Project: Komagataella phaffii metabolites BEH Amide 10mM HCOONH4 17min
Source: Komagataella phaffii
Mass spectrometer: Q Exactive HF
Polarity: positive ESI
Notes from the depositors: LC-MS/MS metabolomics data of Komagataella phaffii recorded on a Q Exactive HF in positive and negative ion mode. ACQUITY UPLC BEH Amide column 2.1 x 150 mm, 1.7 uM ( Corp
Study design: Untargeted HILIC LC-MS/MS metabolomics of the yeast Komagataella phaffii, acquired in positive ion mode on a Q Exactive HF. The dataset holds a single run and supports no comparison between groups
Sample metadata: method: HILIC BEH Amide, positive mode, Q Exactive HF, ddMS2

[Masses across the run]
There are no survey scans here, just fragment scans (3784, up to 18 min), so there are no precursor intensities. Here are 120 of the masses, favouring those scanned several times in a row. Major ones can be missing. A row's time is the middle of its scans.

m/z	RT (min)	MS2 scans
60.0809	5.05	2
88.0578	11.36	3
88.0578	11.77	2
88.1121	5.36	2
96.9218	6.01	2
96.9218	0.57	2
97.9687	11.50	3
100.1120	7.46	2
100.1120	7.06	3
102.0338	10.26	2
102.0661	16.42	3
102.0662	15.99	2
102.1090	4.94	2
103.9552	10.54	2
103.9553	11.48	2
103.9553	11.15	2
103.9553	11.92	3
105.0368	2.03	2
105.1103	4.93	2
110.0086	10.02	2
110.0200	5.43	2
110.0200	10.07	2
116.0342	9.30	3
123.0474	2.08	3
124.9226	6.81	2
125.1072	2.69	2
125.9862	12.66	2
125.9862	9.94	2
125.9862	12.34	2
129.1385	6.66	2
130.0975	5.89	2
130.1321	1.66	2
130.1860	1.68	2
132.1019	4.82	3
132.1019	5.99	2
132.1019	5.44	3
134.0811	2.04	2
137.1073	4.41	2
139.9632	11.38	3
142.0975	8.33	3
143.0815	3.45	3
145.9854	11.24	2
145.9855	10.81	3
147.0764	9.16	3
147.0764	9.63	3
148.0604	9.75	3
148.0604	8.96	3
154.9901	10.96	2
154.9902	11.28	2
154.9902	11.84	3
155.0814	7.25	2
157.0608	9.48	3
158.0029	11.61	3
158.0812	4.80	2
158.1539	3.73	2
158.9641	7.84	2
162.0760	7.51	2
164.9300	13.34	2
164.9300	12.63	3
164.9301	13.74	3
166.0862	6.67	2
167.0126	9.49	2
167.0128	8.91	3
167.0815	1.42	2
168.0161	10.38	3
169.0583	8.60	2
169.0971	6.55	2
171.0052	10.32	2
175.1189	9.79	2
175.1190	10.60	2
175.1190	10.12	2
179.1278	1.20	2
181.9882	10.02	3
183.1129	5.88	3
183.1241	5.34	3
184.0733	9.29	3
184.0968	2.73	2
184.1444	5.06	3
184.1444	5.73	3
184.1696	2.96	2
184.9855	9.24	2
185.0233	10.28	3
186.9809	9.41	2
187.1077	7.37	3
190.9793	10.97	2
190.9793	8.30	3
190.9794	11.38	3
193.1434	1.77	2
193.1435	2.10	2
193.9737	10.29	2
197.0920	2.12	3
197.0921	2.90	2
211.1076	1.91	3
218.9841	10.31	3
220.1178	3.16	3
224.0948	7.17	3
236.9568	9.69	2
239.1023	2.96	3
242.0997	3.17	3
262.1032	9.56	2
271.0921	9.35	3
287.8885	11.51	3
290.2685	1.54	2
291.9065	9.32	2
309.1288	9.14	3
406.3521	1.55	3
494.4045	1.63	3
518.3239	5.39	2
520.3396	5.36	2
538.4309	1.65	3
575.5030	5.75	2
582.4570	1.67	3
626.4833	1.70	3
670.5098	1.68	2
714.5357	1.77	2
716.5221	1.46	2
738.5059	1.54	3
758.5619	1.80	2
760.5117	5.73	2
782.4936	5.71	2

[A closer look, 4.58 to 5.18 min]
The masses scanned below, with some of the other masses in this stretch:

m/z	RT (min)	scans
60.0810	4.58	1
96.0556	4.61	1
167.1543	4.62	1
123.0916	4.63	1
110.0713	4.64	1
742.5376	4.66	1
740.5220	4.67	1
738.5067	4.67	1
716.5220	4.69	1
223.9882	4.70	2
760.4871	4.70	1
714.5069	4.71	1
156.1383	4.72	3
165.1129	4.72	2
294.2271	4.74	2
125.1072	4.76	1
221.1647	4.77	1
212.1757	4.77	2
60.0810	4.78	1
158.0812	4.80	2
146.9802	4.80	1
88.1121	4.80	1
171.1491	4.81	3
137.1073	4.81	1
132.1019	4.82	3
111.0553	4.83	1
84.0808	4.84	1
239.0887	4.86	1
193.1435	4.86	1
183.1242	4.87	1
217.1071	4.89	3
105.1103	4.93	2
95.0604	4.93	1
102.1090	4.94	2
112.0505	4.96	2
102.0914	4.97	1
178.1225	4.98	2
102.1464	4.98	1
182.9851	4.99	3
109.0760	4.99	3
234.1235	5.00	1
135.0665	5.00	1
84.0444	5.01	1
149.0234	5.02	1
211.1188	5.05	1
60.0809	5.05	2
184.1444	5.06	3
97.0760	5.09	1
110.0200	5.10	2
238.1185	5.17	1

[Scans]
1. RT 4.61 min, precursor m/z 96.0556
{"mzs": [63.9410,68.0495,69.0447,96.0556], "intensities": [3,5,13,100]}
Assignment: C4H6N3+; most likely C4H5N3 as [M+H]+. No structure assigned.
Peak formulas, by exact mass:
- 96.0556 = C4H6N3+ precursor
- 69.0447 = C3H5N2+

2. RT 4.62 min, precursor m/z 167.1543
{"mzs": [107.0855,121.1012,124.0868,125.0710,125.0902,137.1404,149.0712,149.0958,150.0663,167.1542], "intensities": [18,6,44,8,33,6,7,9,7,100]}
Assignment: Tentative composition C10H19N2+. This spectrum alone may not be enough to confirm it.

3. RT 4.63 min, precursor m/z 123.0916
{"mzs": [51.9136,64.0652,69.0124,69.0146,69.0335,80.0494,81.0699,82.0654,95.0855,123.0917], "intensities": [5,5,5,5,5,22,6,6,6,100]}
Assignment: Small ions: 95.0855 C7H11+, 82.0654 C5H8N+, 81.0699 C6H9+, 80.0494 C5H6N+. Candidate ion formulas, none certain: C7H11N2+ 0.30. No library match.

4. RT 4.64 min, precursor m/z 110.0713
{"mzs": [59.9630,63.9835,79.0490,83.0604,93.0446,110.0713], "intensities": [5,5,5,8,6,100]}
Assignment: Tentatively 2,3-Diaminopyridine, Nc1cccnc1N (C5H7N3, [M+H]+).

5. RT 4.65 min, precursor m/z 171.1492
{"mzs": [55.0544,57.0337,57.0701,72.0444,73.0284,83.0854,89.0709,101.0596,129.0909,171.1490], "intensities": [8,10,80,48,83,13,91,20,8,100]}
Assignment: C9H19N2O+; most likely C9H18N2O as [M+H]+. No structure assigned.
Peak formulas, by exact mass:
- 171.1490 = C9H19N2O+ precursor
- 89.0709 = C3H9N2O+
- 83.0854 = C6H11+
- 72.0444 = C3H6NO+
- 57.0701 = C4H9+
- 57.0337 = C3H5O+
- 55.0544 = C4H7+
Chance of each structure for C9H18N2O [M+H]+:
- 3-Cyclohexyl-1,1-dimethylurea, CN(C)C(=O)NC1CCCCC1, p=14%
- other, p=86%

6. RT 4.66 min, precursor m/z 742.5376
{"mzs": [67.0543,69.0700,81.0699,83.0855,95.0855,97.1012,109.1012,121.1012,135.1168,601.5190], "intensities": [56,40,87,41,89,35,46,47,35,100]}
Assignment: Composition C41H77NO8P+; not identified further. Likely class: Glycerophospholipids.
Peak formulas, by exact mass:
- 601.5190 = C39H69O4+
- 135.1168 = C10H15+
- 121.1012 = C9H13+
- 109.1012 = C8H13+
- 97.1012 = C7H13+
- 95.0855 = C7H11+
- 83.0855 = C6H11+
- 81.0699 = C6H9+
- 69.0700 = C5H9+
- 67.0543 = C5H7+

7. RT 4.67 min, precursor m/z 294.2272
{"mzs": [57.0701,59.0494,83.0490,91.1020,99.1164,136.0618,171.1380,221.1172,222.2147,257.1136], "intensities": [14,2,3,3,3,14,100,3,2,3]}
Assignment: Composition C14H32NO5+; not identified further. Much of the strong signal is not assigned to this ion.

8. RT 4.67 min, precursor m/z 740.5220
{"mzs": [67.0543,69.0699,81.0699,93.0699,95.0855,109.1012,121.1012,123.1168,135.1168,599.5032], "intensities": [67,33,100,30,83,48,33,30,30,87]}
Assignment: Composition C41H75NO8P+; not identified further. Likely class: Glycerophospholipids.
Peak formulas, by exact mass:
- 599.5032 = C39H67O4+
- 135.1168 = C10H15+
- 123.1168 = C9H15+
- 121.1012 = C9H13+
- 109.1012 = C8H13+
- 95.0855 = C7H11+
- 93.0699 = C7H9+
- 81.0699 = C6H9+
- 69.0699 = C5H9+
- 67.0543 = C5H7+

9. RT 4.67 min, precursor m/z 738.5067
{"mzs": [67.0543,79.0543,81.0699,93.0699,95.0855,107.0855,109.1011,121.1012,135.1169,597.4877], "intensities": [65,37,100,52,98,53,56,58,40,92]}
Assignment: Composition C41H73NO8P+; not identified further. Likely class: Glycerophospholipids.
Peak formulas, by exact mass:
- 597.4877 = C39H65O4+
- 135.1169 = C10H15+
- 121.1012 = C9H13+
- 109.1011 = C8H13+
- 107.0855 = C8H11+
- 95.0855 = C7H11+
- 93.0699 = C7H9+
- 81.0699 = C6H9+
- 79.0543 = C6H7+
- 67.0543 = C5H7+

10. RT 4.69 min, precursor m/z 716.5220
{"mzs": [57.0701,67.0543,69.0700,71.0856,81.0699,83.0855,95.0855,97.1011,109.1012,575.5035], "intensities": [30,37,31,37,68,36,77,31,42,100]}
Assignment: Composition C39H75NO8P+; not identified further.
Peak formulas, by exact mass:
- 575.5035 = C37H67O4+
- 109.1012 = C8H13+
- 97.1011 = C7H13+
- 95.0855 = C7H11+
- 83.0855 = C6H11+
- 81.0699 = C6H9+
- 71.0856 = C5H11+
- 69.0700 = C5H9+
- 67.0543 = C5H7+
- 57.0701 = C4H9+

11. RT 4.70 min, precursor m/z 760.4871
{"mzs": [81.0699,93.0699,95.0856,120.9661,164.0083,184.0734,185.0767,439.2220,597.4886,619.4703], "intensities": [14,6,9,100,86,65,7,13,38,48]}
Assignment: Tentative composition C41H72NNaO8P+. Likely class: Glycerophospholipids.
Peak formulas, by exact mass:
- 597.4886 = C39H65O4+
- 439.2220 = C21H37NaO6P+
- 164.0083 = C2H8NNaO4P+
- 95.0856 = C7H11+
- 93.0699 = C7H9+
- 81.0699 = C6H9+

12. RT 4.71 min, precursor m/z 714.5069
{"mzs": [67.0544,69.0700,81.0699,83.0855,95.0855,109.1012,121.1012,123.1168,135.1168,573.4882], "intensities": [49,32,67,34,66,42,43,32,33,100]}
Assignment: Composition C39H73NO8P+; not identified further. Likely class: Glycerophospholipids.
Peak formulas, by exact mass:
- 573.4882 = C37H65O4+
- 135.1168 = C10H15+
- 123.1168 = C9H15+
- 121.1012 = C9H13+
- 109.1012 = C8H13+
- 95.0855 = C7H11+
- 83.0855 = C6H11+
- 81.0699 = C6H9+
- 69.0700 = C5H9+
- 67.0544 = C5H7+

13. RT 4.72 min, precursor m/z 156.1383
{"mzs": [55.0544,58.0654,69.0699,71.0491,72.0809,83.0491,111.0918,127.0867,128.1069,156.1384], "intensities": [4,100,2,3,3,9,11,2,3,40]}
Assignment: Tentatively Triacetonamine, CC1(C)CC(=O)CC(C)(C)N1 or a related isomer (C9H17NO, [M+H]+). Likely class: Piperidines.
Peak formulas, by exact mass:
- 156.1384 = C9H18NO+ precursor
- 83.0491 = C5H7O+
- 58.0654 = C3H8N+
Chance of each structure for C9H17NO [M+H]+:
- Triacetonamine, CC1(C)CC(=O)CC(C)(C)N1, p=42%
- other, p=58%

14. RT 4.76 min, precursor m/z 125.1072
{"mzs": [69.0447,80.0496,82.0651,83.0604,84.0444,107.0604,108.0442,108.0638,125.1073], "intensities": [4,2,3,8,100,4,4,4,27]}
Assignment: Tentative composition C7H13N2+.

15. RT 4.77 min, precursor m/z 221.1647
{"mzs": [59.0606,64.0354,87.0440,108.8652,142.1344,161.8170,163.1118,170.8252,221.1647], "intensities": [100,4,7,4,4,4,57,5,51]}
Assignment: C13H21N2O+; most likely C13H20N2O as [M+H]+. No structure assigned.
Peak formulas, by exact mass:
- 221.1647 = C13H21N2O+ precursor
- 163.1118 = C11H15O+
- 59.0606 = C2H7N2+

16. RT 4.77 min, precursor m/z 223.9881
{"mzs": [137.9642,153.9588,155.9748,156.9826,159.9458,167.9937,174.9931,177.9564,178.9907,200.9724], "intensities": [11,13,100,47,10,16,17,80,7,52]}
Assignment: Likely inorganic or metal-containing ion.

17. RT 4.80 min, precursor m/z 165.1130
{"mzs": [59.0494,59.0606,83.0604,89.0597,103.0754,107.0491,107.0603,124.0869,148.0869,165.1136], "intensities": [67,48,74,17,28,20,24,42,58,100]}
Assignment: Composition C7H17O4+; not identified further.

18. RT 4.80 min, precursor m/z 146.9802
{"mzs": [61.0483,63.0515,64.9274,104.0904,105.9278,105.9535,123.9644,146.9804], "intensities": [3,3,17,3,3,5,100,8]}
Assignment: Reads as magnesium adduct ion (MgC2H4N2O2Cl+).

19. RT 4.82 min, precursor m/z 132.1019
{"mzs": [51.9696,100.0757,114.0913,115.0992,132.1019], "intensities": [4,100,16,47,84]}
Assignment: C6H14NO2+; most likely C6H13NO2 as [M+H]+. No structure assigned.
Peak formulas, by exact mass:
- 132.1019 = C6H14NO2+ precursor
- 114.0913 = C6H12NO+
- 100.0757 = C5H10NO+
Chance of each structure for C6H13NO2 [M+H]+:
- 4-ethyl-4-oxidomorpholin-4-ium, CC[N+]1([O-])CCOCC1, p=19%
- 1-nitrohexane, CCCCCC[N+](=O)[O-], p=4%
- other, p=77%

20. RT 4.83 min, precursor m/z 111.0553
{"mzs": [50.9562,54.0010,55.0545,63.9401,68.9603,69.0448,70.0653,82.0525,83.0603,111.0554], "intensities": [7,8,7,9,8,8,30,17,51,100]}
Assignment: Tentative composition C5H7N2O+. This spectrum alone may not be enough to confirm it.
Peak formulas, by exact mass:
- 111.0554 = C5H7N2O+ precursor
- 83.0603 = C4H7N2+
- 69.0448 = C3H5N2+
- 55.0545 = C4H7+
Chance of each structure for C5H6N2O [M+H]+:
- Imidazole-4-acetaldehyde, O=CCc1c[nH]cn1, p=48%
- other, p=52%

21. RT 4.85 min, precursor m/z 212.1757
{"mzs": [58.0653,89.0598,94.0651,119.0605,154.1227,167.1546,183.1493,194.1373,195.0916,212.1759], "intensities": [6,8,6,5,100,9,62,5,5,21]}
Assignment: Tentative composition C11H22N3O+.
Peak formulas, by exact mass:
- 212.1759 = C11H22N3O+ precursor
- 183.1493 = C10H19N2O+
- 167.1546 = C10H19N2+
- 154.1227 = C9H16NO+
- 94.0651 = C6H8N+
- 58.0653 = C3H8N+

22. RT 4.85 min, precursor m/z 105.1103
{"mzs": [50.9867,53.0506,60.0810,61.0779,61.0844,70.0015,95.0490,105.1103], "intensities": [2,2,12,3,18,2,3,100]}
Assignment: No formula scored well. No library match.

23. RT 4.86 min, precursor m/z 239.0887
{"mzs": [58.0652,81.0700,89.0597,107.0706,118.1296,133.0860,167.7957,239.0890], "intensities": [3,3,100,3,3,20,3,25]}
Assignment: Tentatively Lactone G (AA-DEG), O=C1CCCCC(=O)OCCOCCO1 (C10H16O5, [M+Na]+). Another ion of the same compound would help confirm this.
Peak formulas, by exact mass:
- 239.0890 = C10H16NaO5+ precursor
- 133.0860 = C6H13O3+
- 89.0597 = C4H9O2+

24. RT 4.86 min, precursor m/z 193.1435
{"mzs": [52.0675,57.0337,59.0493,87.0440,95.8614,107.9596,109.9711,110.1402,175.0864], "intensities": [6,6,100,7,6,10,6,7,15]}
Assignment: Small ions: 59.0493 C3H7O+. Candidate ion formulas, none certain: C9H21O4+ 0.50. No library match.

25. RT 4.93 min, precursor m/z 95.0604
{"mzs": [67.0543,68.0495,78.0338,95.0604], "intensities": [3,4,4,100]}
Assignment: C5H7N2+; most likely C5H6N2 as [M+H]+. No structure assigned.
Peak formulas, by exact mass:
- 95.0604 = C5H7N2+ precursor
- 78.0338 = C5H4N+
- 68.0495 = C4H6N+
Chance of each structure for C5H6N2 [M+H]+:
- 2-Aminopyridine, Nc1ccccn1, p=41%
- 3-Pyridinamine, Nc1cccnc1, p=4%
- 4-aminopyridine, N=c1cc[nH]cc1, p=3%
- other, p=52%

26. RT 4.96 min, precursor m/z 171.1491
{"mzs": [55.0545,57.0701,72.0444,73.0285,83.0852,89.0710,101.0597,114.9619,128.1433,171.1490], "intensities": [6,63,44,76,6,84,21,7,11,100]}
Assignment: C9H19N2O+; most likely C9H18N2O as [M+H]+. No structure assigned.
Peak formulas, by exact mass:
- 171.1490 = C9H19N2O+ precursor
- 128.1433 = C8H18N+
- 89.0710 = C3H9N2O+
- 83.0852 = C6H11+
- 72.0444 = C3H6NO+
- 57.0701 = C4H9+
- 55.0545 = C4H7+
Chance of each structure for C9H18N2O [M+H]+:
- 3-Cyclohexyl-1,1-dimethylurea, CN(C)C(=O)NC1CCCCC1, p=14%
- other, p=86%

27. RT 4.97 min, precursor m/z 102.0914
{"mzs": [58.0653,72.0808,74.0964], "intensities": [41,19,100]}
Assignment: Composition C5H12NO+; not identified further.
Peak formulas, by exact mass:
- 74.0964 = C4H12N+
- 72.0808 = C4H10N+
- 58.0653 = C3H8N+

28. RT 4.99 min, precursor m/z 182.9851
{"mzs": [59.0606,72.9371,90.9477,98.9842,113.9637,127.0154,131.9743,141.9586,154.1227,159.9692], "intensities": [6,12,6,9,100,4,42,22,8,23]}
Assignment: Likely inorganic or metal-containing ion.

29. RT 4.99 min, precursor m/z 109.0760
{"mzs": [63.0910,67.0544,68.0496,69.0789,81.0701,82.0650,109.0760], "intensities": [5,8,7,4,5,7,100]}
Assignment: Composition C6H9N2+; not identified further. Likely class: Diazines.
Peak formulas, by exact mass:
- 109.0760 = C6H9N2+ precursor
- 82.0650 = C5H8N+
- 68.0496 = C4H6N+
- 67.0544 = C5H7+

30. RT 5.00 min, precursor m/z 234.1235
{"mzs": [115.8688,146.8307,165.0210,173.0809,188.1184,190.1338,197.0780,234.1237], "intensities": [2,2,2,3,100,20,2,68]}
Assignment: C12H16N3O2+; most likely C12H15N3O2 as [M+H]+. No structure assigned.
Peak formulas, by exact mass:
- 234.1237 = C12H16N3O2+ precursor
- 190.1338 = C11H16N3+
- 188.1184 = C11H14N3+

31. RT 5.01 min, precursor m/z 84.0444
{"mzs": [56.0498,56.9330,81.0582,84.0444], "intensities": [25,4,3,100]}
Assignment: C4H6NO+; most likely C4H5NO as [M+H]+. No structure assigned.
Peak formulas, by exact mass:
- 84.0444 = C4H6NO+ precursor
- 56.0498 = C3H6N+

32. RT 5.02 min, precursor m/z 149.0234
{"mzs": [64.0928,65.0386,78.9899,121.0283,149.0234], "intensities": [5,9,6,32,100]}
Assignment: Composition C8H5O3+; not identified further.
Peak formulas, by exact mass:
- 149.0234 = C8H5O3+ precursor
- 121.0283 = C7H5O2+
- 65.0386 = C5H5+

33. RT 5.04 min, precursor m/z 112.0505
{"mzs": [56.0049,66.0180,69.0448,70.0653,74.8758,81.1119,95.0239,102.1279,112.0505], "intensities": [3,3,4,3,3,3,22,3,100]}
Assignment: Precursor loses NH3 to 95.0239, HNCO to 69.0448. Candidate ion formulas, none certain: C4H6N3O+ 0.75. If right, neutral C4H5N3O, [M+H]+. Assuming C4H6N3O+: assigned ions: 95.0239 C4H3N2O+, 69.0448 C3H5N2+. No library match.

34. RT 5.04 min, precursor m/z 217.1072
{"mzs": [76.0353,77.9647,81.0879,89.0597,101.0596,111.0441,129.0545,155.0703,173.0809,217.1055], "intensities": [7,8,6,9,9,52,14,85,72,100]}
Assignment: Candidate ion formulas, none certain: C10H17O5+ 0.81. If right, neutral C10H16O5, [M+H]+. Assuming C10H17O5+: assigned product ions: 173.0809 C8H13O4+, 155.0703 C8H11O3+, 129.0545 C6H9O3+, 111.0441 C6H7O2+, 101.0596 C5H9O2+, 89.0597 C4H9O2+. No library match.

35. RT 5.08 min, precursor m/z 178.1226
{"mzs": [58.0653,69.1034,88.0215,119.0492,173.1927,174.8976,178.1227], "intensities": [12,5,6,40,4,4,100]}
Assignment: Composition C11H16NO+; not identified further.
Peak formulas, by exact mass:
- 178.1227 = C11H16NO+ precursor
- 119.0492 = C8H7O+
- 58.0653 = C3H8N+
Chance of each structure for C11H16NO [M]+:
- (3-formylphenyl)methyl-trimethylazanium, C[N+](C)(C)Cc1cccc(C=O)c1, p=17%
- (2-formylphenyl)methyl-trimethylazanium, C[N+](C)(C)Cc1ccccc1C=O, p=17%
- trimethyl(phenacyl)azanium, C[N+](C)(C)CC(=O)c1ccccc1, p=16%
- (4-formylphenyl)methyl-trimethylazanium, C[N+](C)(C)Cc1ccc(C=O)cc1, p=4%
- other, p=46%

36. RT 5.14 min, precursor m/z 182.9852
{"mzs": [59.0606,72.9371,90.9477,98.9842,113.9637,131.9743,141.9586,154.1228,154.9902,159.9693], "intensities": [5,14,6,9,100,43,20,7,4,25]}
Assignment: Likely inorganic or metal-containing ion.

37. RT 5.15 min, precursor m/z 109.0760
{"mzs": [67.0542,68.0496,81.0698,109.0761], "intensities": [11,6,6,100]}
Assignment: Composition C6H9N2+; not identified further. Likely class: Diazines.
Peak formulas, by exact mass:
- 109.0761 = C6H9N2+ precursor
- 68.0496 = C4H6N+
- 67.0542 = C5H7+

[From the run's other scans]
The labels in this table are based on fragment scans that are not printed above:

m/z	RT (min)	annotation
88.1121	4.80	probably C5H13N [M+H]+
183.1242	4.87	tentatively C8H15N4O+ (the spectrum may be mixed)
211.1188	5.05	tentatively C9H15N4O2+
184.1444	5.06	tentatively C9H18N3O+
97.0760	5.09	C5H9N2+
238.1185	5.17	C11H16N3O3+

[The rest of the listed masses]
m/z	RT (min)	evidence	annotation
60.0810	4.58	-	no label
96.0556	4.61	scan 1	probably C4H5N3 [M+H]+
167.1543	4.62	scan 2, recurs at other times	tentatively C10H19N2+ (perhaps background, or a peak's tail)
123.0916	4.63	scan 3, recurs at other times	no label (perhaps background, or a peak's tail)
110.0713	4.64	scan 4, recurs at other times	tentatively 2,3-Diaminopyridine, C5H7N3 [M+H]+ (perhaps background, or a peak's tail)
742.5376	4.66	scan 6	C41H77NO8P+
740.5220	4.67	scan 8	C41H75NO8P+
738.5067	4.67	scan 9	C41H73NO8P+
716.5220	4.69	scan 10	C39H75NO8P+
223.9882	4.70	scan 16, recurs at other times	probably an inorganic or metal-containing ion (perhaps background, or a peak's tail)
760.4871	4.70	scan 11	tentatively C41H72NNaO8P+
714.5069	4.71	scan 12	C39H73NO8P+
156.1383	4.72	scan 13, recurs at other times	tentatively Triacetonamine or an isomer, C9H17NO [M+H]+, usually a lab contaminant (perhaps background, or a peak's tail)
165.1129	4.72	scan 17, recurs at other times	probably C7H17O4+ (perhaps background, or a peak's tail)
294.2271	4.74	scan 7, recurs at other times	probably C14H32NO5+ (the spectrum may be mixed) (perhaps background, or a peak's tail)
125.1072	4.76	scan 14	tentatively C7H13N2+
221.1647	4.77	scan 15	probably C13H20N2O [M+H]+
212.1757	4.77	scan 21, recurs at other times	tentatively C11H22N3O+ (perhaps background, or a peak's tail)
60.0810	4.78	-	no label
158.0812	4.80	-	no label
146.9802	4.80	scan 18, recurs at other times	probably a magnesium adduct ion (perhaps background, or a peak's tail)
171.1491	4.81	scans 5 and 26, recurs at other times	probably C9H18N2O [M+H]+ (perhaps background, or a peak's tail)
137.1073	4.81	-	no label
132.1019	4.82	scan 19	probably C6H13NO2 [M+H]+
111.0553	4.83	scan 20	tentatively C5H7N2O+
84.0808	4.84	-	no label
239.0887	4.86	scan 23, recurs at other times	tentatively Lactone G (AA-DEG), C10H16O5 [M+Na]+, usually a lab contaminant (perhaps background, or a peak's tail)
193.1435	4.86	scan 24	no label
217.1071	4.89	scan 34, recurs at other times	no label (perhaps background, or a peak's tail)
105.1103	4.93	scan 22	no label
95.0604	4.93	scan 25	probably C5H6N2 [M+H]+
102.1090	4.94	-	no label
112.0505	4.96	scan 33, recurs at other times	no label (perhaps background, or a peak's tail)
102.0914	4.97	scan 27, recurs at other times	C5H12NO+ (perhaps background, or a peak's tail)
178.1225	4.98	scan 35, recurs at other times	C11H16NO+ (perhaps background, or a peak's tail)
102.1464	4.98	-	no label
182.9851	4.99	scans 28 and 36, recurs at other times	probably an inorganic or metal-containing ion (perhaps background, or a peak's tail)
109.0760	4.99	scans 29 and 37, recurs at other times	C6H9N2+ (perhaps background, or a peak's tail)
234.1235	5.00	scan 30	probably C12H15N3O2 [M+H]+
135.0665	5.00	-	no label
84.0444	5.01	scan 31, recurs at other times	probably C4H5NO [M+H]+ (perhaps background, or a peak's tail)
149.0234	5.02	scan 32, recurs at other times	C8H5O3+ (perhaps background, or a peak's tail)
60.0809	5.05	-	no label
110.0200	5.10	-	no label